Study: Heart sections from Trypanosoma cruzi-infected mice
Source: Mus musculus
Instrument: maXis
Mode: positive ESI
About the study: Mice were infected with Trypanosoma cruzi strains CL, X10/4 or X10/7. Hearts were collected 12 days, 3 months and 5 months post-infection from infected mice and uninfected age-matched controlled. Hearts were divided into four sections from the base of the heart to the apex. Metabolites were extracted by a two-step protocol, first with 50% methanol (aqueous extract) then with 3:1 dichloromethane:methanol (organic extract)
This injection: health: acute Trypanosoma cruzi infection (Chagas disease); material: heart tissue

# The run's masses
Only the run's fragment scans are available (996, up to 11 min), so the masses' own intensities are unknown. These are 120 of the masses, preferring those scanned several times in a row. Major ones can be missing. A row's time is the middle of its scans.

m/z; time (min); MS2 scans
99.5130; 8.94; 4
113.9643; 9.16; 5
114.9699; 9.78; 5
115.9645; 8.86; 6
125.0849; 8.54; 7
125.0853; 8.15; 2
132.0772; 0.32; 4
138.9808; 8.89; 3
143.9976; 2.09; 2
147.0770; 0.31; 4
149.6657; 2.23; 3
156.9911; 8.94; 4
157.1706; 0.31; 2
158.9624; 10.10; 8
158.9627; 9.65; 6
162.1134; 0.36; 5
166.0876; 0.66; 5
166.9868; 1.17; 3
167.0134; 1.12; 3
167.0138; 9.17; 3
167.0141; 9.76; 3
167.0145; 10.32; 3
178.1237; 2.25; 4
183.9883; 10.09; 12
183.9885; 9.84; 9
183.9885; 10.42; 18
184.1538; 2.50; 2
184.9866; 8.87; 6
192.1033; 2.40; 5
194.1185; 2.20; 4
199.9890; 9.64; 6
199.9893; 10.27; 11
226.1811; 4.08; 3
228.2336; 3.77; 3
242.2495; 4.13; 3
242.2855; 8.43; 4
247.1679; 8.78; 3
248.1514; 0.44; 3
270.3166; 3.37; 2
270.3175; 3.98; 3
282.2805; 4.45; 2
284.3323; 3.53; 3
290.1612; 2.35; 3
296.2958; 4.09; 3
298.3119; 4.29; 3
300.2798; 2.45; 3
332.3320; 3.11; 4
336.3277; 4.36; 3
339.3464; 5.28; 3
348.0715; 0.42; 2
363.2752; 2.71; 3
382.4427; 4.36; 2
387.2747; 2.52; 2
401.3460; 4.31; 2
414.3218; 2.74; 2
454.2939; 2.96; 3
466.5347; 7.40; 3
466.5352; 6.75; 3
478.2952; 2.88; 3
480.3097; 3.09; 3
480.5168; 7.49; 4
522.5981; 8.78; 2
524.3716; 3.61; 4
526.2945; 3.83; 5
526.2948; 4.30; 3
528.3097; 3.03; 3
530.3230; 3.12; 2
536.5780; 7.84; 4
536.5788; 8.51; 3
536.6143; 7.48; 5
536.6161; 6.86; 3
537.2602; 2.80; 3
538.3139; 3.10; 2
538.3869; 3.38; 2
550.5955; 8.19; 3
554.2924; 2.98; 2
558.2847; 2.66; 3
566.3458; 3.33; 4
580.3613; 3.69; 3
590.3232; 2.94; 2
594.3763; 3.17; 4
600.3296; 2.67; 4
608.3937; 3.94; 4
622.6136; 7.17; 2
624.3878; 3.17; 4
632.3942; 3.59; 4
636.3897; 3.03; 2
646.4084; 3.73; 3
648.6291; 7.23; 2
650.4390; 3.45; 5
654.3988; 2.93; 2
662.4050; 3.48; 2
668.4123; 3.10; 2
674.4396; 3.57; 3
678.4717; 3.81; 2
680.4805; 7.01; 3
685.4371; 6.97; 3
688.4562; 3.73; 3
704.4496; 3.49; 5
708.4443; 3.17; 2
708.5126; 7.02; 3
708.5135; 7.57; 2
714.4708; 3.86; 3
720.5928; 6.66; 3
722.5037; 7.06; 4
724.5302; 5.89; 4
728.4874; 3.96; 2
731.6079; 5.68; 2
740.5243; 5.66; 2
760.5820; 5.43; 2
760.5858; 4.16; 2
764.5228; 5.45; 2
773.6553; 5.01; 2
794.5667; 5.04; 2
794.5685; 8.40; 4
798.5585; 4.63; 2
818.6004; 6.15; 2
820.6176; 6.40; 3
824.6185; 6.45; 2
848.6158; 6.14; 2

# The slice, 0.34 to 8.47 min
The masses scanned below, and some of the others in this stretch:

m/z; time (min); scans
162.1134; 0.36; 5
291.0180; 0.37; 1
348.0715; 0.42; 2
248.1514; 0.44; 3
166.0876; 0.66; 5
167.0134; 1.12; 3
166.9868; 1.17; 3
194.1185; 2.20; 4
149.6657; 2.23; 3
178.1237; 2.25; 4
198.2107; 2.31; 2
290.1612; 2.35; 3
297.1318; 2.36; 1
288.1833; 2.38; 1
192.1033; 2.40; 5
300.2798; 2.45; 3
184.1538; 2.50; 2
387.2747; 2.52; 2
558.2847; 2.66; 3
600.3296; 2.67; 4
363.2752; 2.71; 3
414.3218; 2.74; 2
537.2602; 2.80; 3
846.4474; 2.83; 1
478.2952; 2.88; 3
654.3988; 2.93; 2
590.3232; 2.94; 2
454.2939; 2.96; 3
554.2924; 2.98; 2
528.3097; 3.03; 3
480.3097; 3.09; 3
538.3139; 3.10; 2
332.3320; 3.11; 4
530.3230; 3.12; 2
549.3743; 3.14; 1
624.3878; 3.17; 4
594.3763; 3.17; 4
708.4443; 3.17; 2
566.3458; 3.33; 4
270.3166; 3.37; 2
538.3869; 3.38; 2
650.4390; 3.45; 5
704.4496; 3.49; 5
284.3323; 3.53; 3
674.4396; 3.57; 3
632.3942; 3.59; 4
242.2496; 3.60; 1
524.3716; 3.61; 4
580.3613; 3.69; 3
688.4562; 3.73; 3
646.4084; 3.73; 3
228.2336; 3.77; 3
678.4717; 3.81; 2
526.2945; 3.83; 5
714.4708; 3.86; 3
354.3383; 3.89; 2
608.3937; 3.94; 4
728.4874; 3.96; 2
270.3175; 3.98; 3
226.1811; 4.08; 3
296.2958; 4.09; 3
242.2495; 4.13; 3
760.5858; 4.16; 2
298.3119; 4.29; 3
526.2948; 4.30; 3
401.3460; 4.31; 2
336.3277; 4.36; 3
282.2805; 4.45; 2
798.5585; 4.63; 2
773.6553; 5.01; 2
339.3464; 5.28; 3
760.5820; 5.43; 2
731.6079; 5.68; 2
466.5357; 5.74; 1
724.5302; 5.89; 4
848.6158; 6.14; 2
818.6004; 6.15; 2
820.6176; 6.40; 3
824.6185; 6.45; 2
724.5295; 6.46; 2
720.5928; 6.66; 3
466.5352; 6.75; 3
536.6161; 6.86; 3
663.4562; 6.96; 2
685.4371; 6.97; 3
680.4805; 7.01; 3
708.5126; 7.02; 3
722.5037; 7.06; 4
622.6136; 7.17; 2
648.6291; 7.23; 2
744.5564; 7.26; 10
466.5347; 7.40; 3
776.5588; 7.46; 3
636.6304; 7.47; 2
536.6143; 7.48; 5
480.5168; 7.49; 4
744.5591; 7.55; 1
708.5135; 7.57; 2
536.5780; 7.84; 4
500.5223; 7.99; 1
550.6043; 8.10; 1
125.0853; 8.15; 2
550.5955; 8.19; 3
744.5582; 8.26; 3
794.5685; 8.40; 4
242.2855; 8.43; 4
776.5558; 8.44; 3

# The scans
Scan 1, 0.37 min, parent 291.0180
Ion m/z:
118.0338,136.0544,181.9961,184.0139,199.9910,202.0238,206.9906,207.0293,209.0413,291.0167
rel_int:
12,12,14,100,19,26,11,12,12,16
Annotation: Unassigned.

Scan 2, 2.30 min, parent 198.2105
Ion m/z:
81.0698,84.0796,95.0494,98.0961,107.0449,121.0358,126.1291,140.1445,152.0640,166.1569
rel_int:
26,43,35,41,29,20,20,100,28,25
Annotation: Small ions: 140.1445 C9H18N+, 126.1291 C8H16N+.

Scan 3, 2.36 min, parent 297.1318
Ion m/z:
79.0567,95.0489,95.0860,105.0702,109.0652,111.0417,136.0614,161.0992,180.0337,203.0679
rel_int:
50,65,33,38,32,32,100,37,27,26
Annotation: Best ion formula, uncertain: C15H21O6+. This scan alone may not settle the call. Much of the strong signal is not assigned to this ion.

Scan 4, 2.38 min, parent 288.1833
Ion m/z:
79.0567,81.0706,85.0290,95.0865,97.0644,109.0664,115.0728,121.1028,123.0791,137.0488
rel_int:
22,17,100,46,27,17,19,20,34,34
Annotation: Small ions: 95.0865 C7H11+, 85.0290 C4H5O2+, 81.0706 C6H9+.

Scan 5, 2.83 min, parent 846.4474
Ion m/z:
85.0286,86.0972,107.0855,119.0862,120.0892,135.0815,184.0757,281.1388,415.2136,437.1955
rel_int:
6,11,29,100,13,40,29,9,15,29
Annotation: Small ions: 135.0815 C9H11O+, 119.0862 C9H11+, 107.0855 C8H11+, 86.0972 C5H12N+, 85.0286 C4H5O2+.

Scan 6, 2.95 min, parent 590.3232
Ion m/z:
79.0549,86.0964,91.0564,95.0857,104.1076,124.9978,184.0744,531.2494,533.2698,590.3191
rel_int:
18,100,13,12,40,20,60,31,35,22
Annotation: A weak lead: LPC 22:6, C30H50NO7P, [M+Na]+. This scan alone may not settle the call.
Assigned peaks: 79.0549 C6H7+ | 86.0964 C5H12N+ | 95.0857 C7H11+ | 104.1076 C5H14NO+ | 531.2494 C27H41NaO7P+ (C3H9N lost) | 590.3191 C30H50NNaO7P+ (precursor)

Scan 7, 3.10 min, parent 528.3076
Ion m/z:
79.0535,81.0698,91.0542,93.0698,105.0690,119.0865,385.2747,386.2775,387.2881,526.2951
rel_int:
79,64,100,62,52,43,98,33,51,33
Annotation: The ion is C27H47NO7P+. Class: Glycerophospholipids.
Assigned peaks: 79.0535 C6H7+ | 81.0698 C6H9+ | 91.0542 C7H7+ | 93.0698 C7H9+ | 105.0690 C8H9+ | 119.0865 C9H11+ | 387.2881 C25H39O3+

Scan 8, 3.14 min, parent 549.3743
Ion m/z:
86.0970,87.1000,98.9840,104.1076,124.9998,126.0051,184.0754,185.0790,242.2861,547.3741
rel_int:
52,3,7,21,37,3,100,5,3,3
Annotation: Small ions: 104.1076 C5H14NO+, 86.0970 C5H12N+. Commonly read as 104.1076 (choline), though other structures fit.

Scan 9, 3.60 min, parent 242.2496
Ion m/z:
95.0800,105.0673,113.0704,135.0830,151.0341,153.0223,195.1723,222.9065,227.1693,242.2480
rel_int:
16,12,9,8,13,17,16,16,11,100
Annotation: Best ion formula, uncertain: C15H32NO+. This scan alone may not settle the call.

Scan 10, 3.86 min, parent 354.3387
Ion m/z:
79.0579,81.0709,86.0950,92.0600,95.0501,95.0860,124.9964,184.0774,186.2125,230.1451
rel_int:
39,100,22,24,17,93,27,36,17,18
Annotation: Best ion formula, uncertain: C22H44NO2+. This scan alone may not settle the call.

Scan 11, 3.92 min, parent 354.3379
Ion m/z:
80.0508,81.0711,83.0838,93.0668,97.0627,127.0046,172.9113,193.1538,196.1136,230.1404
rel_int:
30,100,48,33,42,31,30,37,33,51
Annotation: Best ion formula, uncertain: C22H44NO2+.

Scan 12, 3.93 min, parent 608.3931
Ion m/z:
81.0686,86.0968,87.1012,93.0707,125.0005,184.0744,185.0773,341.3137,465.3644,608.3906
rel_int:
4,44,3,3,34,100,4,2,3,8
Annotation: A weak lead: PC 22:1;O, C30H58NO9P, [M+H]+.
Assigned peaks: 86.0968 C5H12N+ | 608.3906 C30H59NO9P+ (precursor)

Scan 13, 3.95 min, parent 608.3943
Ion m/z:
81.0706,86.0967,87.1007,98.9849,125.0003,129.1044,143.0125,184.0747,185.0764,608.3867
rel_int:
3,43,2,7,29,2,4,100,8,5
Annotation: A weak lead: PC 22:1;O, C30H58NO9P, [M+H]+.
Assigned peaks: 86.0967 C5H12N+ | 98.9849 H4O4P+ | 608.3867 C30H59NO9P+ (precursor)

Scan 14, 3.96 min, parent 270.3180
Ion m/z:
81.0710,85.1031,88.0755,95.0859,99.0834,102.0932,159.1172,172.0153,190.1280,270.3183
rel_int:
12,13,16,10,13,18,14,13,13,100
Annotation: Best ion formula, uncertain: C18H40N+. This scan alone may not settle the call.

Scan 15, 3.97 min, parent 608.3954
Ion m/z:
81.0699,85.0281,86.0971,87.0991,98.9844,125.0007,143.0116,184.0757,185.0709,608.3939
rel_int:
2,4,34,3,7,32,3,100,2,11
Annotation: A weak lead: PC 22:1;O, C30H58NO9P, [M+H]+.
Assigned peaks: 85.0281 C4H5O2+ | 86.0971 C5H12N+ | 98.9844 H4O4P+

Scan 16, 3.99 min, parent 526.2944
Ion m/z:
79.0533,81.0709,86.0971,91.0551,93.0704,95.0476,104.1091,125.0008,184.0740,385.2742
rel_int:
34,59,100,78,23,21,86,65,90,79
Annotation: Best ion formula, uncertain: C27H45NO7P+.
Assigned peaks: 79.0533 C6H7+ | 81.0709 C6H9+ | 86.0971 C5H12N+ | 91.0551 C7H7+ | 93.0704 C7H9+ | 385.2742 C25H37O3+

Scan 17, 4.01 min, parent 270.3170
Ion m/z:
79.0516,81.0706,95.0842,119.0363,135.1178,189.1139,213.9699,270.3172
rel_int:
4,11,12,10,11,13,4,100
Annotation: Best ion formula, uncertain: C18H40N+. This scan alone may not settle the call.

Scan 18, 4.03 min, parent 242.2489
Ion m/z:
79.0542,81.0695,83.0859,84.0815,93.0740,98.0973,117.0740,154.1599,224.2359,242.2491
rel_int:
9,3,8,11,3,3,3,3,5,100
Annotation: Ion C15H32NO+, likely [M+H]+ of C15H31NO; structure open.
Structure candidates for C15H31NO [M+H]+, most likely first: octapinol, CCCC(CCC)CC1CCN(CCO)CC1 34% | CCCCCC1CCC(CC(O)CCCC)N1 (in silico) 4% | none of these 62%
Assigned peaks: 79.0542 C6H7+ | 81.0695 C6H9+ | 83.0859 C6H11+ | 84.0815 C5H10N+ | 98.0973 C6H12N+ | 154.1599 C10H20N+ (C5H12O lost) | 224.2359 C15H30N+ (H2O lost) | 242.2491 C15H32NO+ (precursor)

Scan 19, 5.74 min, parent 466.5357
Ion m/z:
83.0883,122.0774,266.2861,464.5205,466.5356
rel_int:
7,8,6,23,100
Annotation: The ion is C32H68N+.

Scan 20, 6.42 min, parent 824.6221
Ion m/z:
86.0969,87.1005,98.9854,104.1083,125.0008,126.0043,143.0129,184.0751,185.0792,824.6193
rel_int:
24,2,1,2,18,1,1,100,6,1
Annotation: The ion is C47H87NO8P+. Class: Glycerophospholipids.
Assigned peaks: 86.0969 C5H12N+ | 824.6193 C47H87NO8P+ (precursor)

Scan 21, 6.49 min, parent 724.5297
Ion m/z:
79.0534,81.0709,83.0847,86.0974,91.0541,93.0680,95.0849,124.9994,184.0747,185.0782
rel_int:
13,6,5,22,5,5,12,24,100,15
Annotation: The ion is C41H75NO7P+.
Assigned peaks: 79.0534 C6H7+ | 81.0709 C6H9+ | 83.0847 C6H11+ | 86.0974 C5H12N+ | 91.0541 C7H7+ | 95.0849 C7H11+

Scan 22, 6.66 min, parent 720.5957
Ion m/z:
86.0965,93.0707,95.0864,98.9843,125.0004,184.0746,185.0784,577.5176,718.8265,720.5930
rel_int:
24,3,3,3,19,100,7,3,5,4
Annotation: The ion is C40H83NO7P+.
Assigned peaks: 86.0965 C5H12N+ | 720.5930 C40H83NO7P+ (precursor)

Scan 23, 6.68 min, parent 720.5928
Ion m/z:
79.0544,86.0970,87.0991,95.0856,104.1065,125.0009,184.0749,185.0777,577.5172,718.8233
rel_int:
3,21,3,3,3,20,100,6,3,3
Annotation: [M+H]+ of PC O-32:0, C40H82NO7P (rule-based lipid annotation).
Assigned peaks: 86.0970 C5H12N+

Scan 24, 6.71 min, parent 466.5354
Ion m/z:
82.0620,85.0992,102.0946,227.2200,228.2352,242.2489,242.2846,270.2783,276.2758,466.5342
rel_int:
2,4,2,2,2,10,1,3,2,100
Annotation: Best ion formula, uncertain: C32H68N+.

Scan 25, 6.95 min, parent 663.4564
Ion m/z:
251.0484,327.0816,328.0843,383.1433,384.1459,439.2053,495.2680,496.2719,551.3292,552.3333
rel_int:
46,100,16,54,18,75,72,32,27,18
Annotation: C42H63O4P, [M+H]+: Tris(2,4-di-tert-butylphenyl)phosphate or an isomer (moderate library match). CC(C)(C)c1ccc(OP(=O)(Oc2ccc(C(C)(C)C)cc2C(C)(C)C)Oc2ccc(C(C)(C)C)cc2C(C)(C)C)c(C(C)(C)C)c1.
Assigned peaks: 383.1433 C22H24O4P+ | 439.2053 C26H32O4P+ | 495.2680 C30H40O4P+ | 551.3292 C34H48O4P+

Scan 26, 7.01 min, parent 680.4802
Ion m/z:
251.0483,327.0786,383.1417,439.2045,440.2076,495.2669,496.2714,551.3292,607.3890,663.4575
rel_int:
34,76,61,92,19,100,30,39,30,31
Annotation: Comes out with scan 25, and the two masses fit one molecule, C42H63O4P, as [M+H]+ there and [M+NH4]+ here. Likely Tris(2,4-di-tert-butylphenyl)phosphate, CC(C)(C)c1ccc(OP(=O)(Oc2ccc(C(C)(C)C)cc2C(C)(C)C)Oc2ccc(C(C)(C)C)cc2C(C)(C)C)c(C(C)(C)C)c1 (C42H63O4P, [M+NH4]+). Class: Organic phosphoric acids and derivatives.
Structure candidates for C42H63O4P [M+NH4]+, most likely first: Tris(2,4-di-tert-butylphenyl)phosphate, CC(C)(C)c1ccc(OP(=O)(Oc2ccc(C(C)(C)C)cc2C(C)(C)C)Oc2ccc(C(C)(C)C)cc2C(C)(C)C)c(C(C)(C)C)c1 71% | none of these 29%
Assigned peaks: 383.1417 C22H24O4P+ | 439.2045 C26H32O4P+ | 495.2669 C30H40O4P+ | 551.3292 C34H48O4P+ | 607.3890 C38H56O4P+ (C4H11N lost) | 663.4575 C42H64O4P+ (NH3 lost)

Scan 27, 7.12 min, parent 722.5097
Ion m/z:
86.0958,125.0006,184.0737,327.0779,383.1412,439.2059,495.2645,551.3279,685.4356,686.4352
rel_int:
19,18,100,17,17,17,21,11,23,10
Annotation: The ion is C39H74NNaO7P+. This ion alone may not settle the call.
Assigned peaks: 86.0958 C5H12N+

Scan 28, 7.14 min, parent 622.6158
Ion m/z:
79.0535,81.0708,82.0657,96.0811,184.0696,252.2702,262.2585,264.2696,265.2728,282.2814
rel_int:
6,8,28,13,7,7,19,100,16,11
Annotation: Level 3: Cer 18:1;O2/22:0 | C40H79NO3 | [M+H]+.
Assigned peaks: 79.0535 C6H7+ | 81.0708 C6H9+ | 82.0657 C5H8N+ | 96.0811 C6H10N+ | 252.2702 C17H34N+ | 264.2696 C18H34N+ | 282.2814 C18H36NO+

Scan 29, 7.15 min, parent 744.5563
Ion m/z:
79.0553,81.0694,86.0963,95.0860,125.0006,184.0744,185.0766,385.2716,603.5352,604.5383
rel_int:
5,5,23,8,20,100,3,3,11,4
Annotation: The ion is C41H79NO8P+. Class: Glycerophospholipids.
Assigned peaks: 79.0553 C6H7+ | 81.0694 C6H9+ | 86.0963 C5H12N+ | 95.0860 C7H11+ | 603.5352 C39H71O4+

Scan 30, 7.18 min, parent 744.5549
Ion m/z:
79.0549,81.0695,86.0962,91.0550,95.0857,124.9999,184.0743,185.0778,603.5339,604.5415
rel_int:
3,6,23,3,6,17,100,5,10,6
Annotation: The ion is C41H79NO8P+.
Assigned peaks: 81.0695 C6H9+ | 86.0962 C5H12N+ | 95.0857 C7H11+ | 603.5339 C39H71O4+ | 604.5415 C35H75NO4P+

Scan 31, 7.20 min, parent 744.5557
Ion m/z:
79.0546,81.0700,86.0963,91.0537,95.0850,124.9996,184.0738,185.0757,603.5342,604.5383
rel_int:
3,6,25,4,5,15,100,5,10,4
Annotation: The ion is C41H79NO8P+.
Assigned peaks: 81.0700 C6H9+ | 86.0963 C5H12N+ | 95.0850 C7H11+ | 603.5342 C39H71O4+

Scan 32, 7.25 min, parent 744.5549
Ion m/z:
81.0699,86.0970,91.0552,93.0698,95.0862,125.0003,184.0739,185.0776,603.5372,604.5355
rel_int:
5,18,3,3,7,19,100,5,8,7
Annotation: The ion is C41H79NO8P+.
Assigned peaks: 81.0699 C6H9+ | 86.0970 C5H12N+ | 95.0862 C7H11+ | 603.5372 C39H71O4+

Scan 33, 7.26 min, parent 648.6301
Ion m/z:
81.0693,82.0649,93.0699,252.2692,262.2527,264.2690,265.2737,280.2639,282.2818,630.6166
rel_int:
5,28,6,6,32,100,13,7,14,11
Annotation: Cer 42:2;O2, C42H81NO3, [M+H]+; ceramide by its class-specific fragments.
Assigned peaks: 81.0693 C6H9+ | 82.0649 C5H8N+ | 93.0699 C7H9+ | 252.2692 C17H34N+ | 262.2527 C18H32N+ | 264.2690 C18H34N+ | 280.2639 C18H34NO+ | 282.2818 C18H36NO+ | 630.6166 C42H80NO2+ (H2O lost)

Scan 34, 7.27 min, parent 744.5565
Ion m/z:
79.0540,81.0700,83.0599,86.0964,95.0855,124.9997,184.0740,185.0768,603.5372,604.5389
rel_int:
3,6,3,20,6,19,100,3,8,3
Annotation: The ion is C41H79NO8P+.
Assigned peaks: 81.0700 C6H9+ | 86.0964 C5H12N+ | 95.0855 C7H11+ | 603.5372 C39H71O4+

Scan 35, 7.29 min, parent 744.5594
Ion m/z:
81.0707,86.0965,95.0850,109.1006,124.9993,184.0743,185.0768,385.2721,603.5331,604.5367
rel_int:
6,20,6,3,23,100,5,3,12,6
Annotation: The ion is C41H79NO8P+.
Assigned peaks: 81.0707 C6H9+ | 86.0965 C5H12N+ | 95.0850 C7H11+ | 603.5331 C39H71O4+

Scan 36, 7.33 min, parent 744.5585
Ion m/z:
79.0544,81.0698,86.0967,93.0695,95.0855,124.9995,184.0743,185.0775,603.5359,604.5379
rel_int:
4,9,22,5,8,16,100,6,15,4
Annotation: The ion is C41H79NO8P+.
Assigned peaks: 79.0544 C6H7+ | 81.0698 C6H9+ | 86.0967 C5H12N+ | 93.0695 C7H9+ | 95.0855 C7H11+ | 603.5359 C39H71O4+

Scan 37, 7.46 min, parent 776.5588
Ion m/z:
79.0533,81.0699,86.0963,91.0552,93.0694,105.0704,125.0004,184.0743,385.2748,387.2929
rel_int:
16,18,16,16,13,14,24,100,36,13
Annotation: The ion is C45H79NO7P+. Class: Glycerophospholipids.
Assigned peaks: 79.0533 C6H7+ | 81.0699 C6H9+ | 86.0963 C5H12N+ | 91.0552 C7H7+ | 93.0694 C7H9+ | 105.0704 C8H9+

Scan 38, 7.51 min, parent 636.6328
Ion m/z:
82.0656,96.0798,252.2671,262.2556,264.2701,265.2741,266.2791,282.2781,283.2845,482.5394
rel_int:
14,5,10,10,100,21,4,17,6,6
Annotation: Cer 18:1;O2/23:0, C41H81NO3, [M+H]+; ceramide by its class-specific fragments.
Assigned peaks: 82.0656 C5H8N+ | 96.0798 C6H10N+ | 252.2671 C17H34N+ | 262.2556 C18H32N+ | 264.2701 C18H34N+ | 282.2781 C18H36NO+

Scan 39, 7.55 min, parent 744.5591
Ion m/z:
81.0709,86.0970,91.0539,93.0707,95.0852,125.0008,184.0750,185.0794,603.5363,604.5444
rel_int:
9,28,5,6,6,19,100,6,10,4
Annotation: The ion is C41H79NO8P+.
Assigned peaks: 81.0709 C6H9+ | 86.0970 C5H12N+ | 91.0539 C7H7+ | 93.0707 C7H9+ | 95.0852 C7H11+ | 603.5363 C39H71O4+

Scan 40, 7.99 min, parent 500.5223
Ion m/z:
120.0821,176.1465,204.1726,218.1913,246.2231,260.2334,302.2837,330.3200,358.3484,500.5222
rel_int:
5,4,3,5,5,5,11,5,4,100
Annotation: Small ions: 120.0821 C8H10N+. Commonly read as 120.0821 (phenylalanine immonium), though other structures fit. Candidate ion formulas, none certain: C35H66N+, score 0.30.

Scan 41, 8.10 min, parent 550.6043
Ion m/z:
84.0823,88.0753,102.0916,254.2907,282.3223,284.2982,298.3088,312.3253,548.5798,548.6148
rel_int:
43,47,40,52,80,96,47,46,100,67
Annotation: Small ions: 88.0753 C4H10NO+, 84.0823 C5H10N+. Commonly read as 84.0823 (lysine or pipecolate immonium), though other structures fit.

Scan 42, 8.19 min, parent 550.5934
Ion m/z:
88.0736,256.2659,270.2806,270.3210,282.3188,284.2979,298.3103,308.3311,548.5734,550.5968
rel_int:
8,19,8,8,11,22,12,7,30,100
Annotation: Best ion formula, uncertain: C37H76NO+.

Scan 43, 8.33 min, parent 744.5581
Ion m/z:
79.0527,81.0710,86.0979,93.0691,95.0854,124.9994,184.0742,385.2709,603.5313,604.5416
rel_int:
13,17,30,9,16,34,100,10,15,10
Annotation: Best ion formula, uncertain: C41H79NO8P+. Class: Glycerophospholipids.
Assigned peaks: 81.0710 C6H9+ | 86.0979 C5H12N+ | 93.0691 C7H9+ | 95.0854 C7H11+ | 385.2709 C18H42O6P+ | 604.5416 C35H75NO4P+

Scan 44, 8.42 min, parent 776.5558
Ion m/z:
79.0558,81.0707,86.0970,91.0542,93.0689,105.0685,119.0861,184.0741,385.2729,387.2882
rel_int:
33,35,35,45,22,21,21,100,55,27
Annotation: Best ion formula, uncertain: C45H79NO7P+.
Assigned peaks: 81.0707 C6H9+ | 86.0970 C5H12N+ | 91.0542 C7H7+ | 93.0689 C7H9+ | 119.0861 C9H11+ | 387.2882 C25H39O3+

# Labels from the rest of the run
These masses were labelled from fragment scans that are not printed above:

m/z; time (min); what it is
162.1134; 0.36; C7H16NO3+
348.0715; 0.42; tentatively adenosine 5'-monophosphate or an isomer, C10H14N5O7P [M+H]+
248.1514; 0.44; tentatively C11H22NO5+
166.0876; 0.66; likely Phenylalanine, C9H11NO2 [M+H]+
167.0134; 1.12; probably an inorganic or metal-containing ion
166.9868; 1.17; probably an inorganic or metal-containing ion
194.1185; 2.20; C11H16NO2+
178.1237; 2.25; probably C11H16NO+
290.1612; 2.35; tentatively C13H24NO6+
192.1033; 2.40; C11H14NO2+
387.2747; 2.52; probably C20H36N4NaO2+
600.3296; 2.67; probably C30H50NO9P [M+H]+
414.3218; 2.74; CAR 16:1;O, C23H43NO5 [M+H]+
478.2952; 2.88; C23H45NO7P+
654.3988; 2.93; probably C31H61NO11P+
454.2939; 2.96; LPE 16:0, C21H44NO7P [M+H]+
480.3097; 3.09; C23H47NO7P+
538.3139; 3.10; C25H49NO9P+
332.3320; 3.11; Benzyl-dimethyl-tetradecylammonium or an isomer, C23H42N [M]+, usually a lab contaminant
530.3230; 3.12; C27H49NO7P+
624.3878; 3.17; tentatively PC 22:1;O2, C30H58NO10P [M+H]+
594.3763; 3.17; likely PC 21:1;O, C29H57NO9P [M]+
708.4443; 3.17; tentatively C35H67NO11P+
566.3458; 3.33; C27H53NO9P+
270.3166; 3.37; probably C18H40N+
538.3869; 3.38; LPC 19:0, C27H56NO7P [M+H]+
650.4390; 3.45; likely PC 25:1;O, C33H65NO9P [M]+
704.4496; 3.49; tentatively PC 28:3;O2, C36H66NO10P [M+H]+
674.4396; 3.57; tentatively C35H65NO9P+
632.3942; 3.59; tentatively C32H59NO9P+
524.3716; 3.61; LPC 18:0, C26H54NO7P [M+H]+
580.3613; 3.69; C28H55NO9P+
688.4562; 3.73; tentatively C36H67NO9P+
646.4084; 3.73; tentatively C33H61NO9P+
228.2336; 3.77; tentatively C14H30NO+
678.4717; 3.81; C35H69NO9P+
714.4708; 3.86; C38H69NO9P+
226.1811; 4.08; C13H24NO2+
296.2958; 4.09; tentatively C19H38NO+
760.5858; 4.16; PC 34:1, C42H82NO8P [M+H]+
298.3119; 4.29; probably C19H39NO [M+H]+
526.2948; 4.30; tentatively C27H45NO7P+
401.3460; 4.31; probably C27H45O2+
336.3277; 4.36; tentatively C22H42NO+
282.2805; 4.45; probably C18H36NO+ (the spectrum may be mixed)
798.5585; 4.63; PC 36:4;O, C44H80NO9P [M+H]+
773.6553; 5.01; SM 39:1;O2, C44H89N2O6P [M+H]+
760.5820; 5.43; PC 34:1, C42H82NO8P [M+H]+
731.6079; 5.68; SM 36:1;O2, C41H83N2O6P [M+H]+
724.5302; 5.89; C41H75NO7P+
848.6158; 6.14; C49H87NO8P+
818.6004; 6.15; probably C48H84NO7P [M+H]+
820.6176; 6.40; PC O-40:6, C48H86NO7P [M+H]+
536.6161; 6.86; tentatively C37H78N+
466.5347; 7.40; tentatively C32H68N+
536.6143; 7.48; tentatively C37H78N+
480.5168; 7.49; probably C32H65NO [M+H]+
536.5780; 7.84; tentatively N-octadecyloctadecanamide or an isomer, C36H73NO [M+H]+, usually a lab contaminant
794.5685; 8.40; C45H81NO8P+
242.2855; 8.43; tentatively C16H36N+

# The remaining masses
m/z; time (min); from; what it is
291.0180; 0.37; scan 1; unassigned
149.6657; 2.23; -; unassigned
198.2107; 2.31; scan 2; unassigned
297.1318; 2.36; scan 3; tentatively C15H21O6+ (the spectrum may be mixed)
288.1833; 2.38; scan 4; unassigned
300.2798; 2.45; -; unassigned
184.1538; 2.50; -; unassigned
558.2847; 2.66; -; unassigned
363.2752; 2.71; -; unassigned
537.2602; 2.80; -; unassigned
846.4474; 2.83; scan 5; unassigned
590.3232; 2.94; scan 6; tentatively LPC 22:6, C30H50NO7P [M+Na]+
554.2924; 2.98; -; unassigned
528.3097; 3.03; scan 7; C27H47NO7P+
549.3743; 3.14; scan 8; unassigned
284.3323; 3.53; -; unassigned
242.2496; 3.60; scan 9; tentatively C15H32NO+
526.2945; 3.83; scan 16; tentatively C27H45NO7P+
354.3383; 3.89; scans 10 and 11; tentatively C22H44NO2+
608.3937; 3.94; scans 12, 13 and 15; tentatively PC 22:1;O, C30H58NO9P [M+H]+
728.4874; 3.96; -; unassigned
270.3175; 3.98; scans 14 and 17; tentatively C18H40N+
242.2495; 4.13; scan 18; probably C15H31NO [M+H]+
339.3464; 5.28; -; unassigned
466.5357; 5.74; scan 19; probably C32H68N+
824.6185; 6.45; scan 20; C47H87NO8P+
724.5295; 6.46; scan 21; C41H75NO7P+
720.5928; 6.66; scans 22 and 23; PC O-32:0, C40H82NO7P [M+H]+
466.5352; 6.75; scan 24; tentatively C32H68N+
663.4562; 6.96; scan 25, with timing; probably [M+H]+ of the molecule that gives 680.4805 (likely Tris(2,4-di-tert-butylphenyl)phosphate), usually a lab contaminant
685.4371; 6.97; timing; probably [M+Na]+ of the molecule that gives 680.4805 (likely Tris(2,4-di-tert-butylphenyl)phosphate), usually a lab contaminant
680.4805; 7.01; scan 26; likely Tris(2,4-di-tert-butylphenyl)phosphate, C42H63O4P [M+NH4]+, usually a lab contaminant
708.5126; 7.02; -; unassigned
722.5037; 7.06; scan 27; probably C39H74NNaO7P+
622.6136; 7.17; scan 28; Cer 18:1;O2/22:0, C40H79NO3 [M+H]+
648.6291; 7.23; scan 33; Cer 42:2;O2, C42H81NO3 [M+H]+
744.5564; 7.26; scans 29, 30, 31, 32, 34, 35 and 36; C41H79NO8P+
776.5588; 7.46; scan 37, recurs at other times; C45H79NO7P+ (perhaps background, or a peak's tail)
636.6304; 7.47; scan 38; Cer 18:1;O2/23:0, C41H81NO3 [M+H]+
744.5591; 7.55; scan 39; C41H79NO8P+
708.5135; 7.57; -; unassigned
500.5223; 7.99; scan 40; unassigned
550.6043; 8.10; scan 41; unassigned
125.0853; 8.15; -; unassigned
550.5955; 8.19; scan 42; tentatively C37H76NO+
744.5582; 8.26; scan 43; tentatively C41H79NO8P+
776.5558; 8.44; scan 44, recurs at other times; tentatively C45H79NO7P+ (perhaps background, or a peak's tail)

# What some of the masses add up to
- At 7.01 min, 3 masses probably come from one molecule, likely Tris(2,4-di-tert-butylphenyl)phosphate (C42H63O4P), usually a lab contaminant: 680.4805 [M+NH4]+, 663.4562 [M+H]+ and 685.4371 [M+Na]+.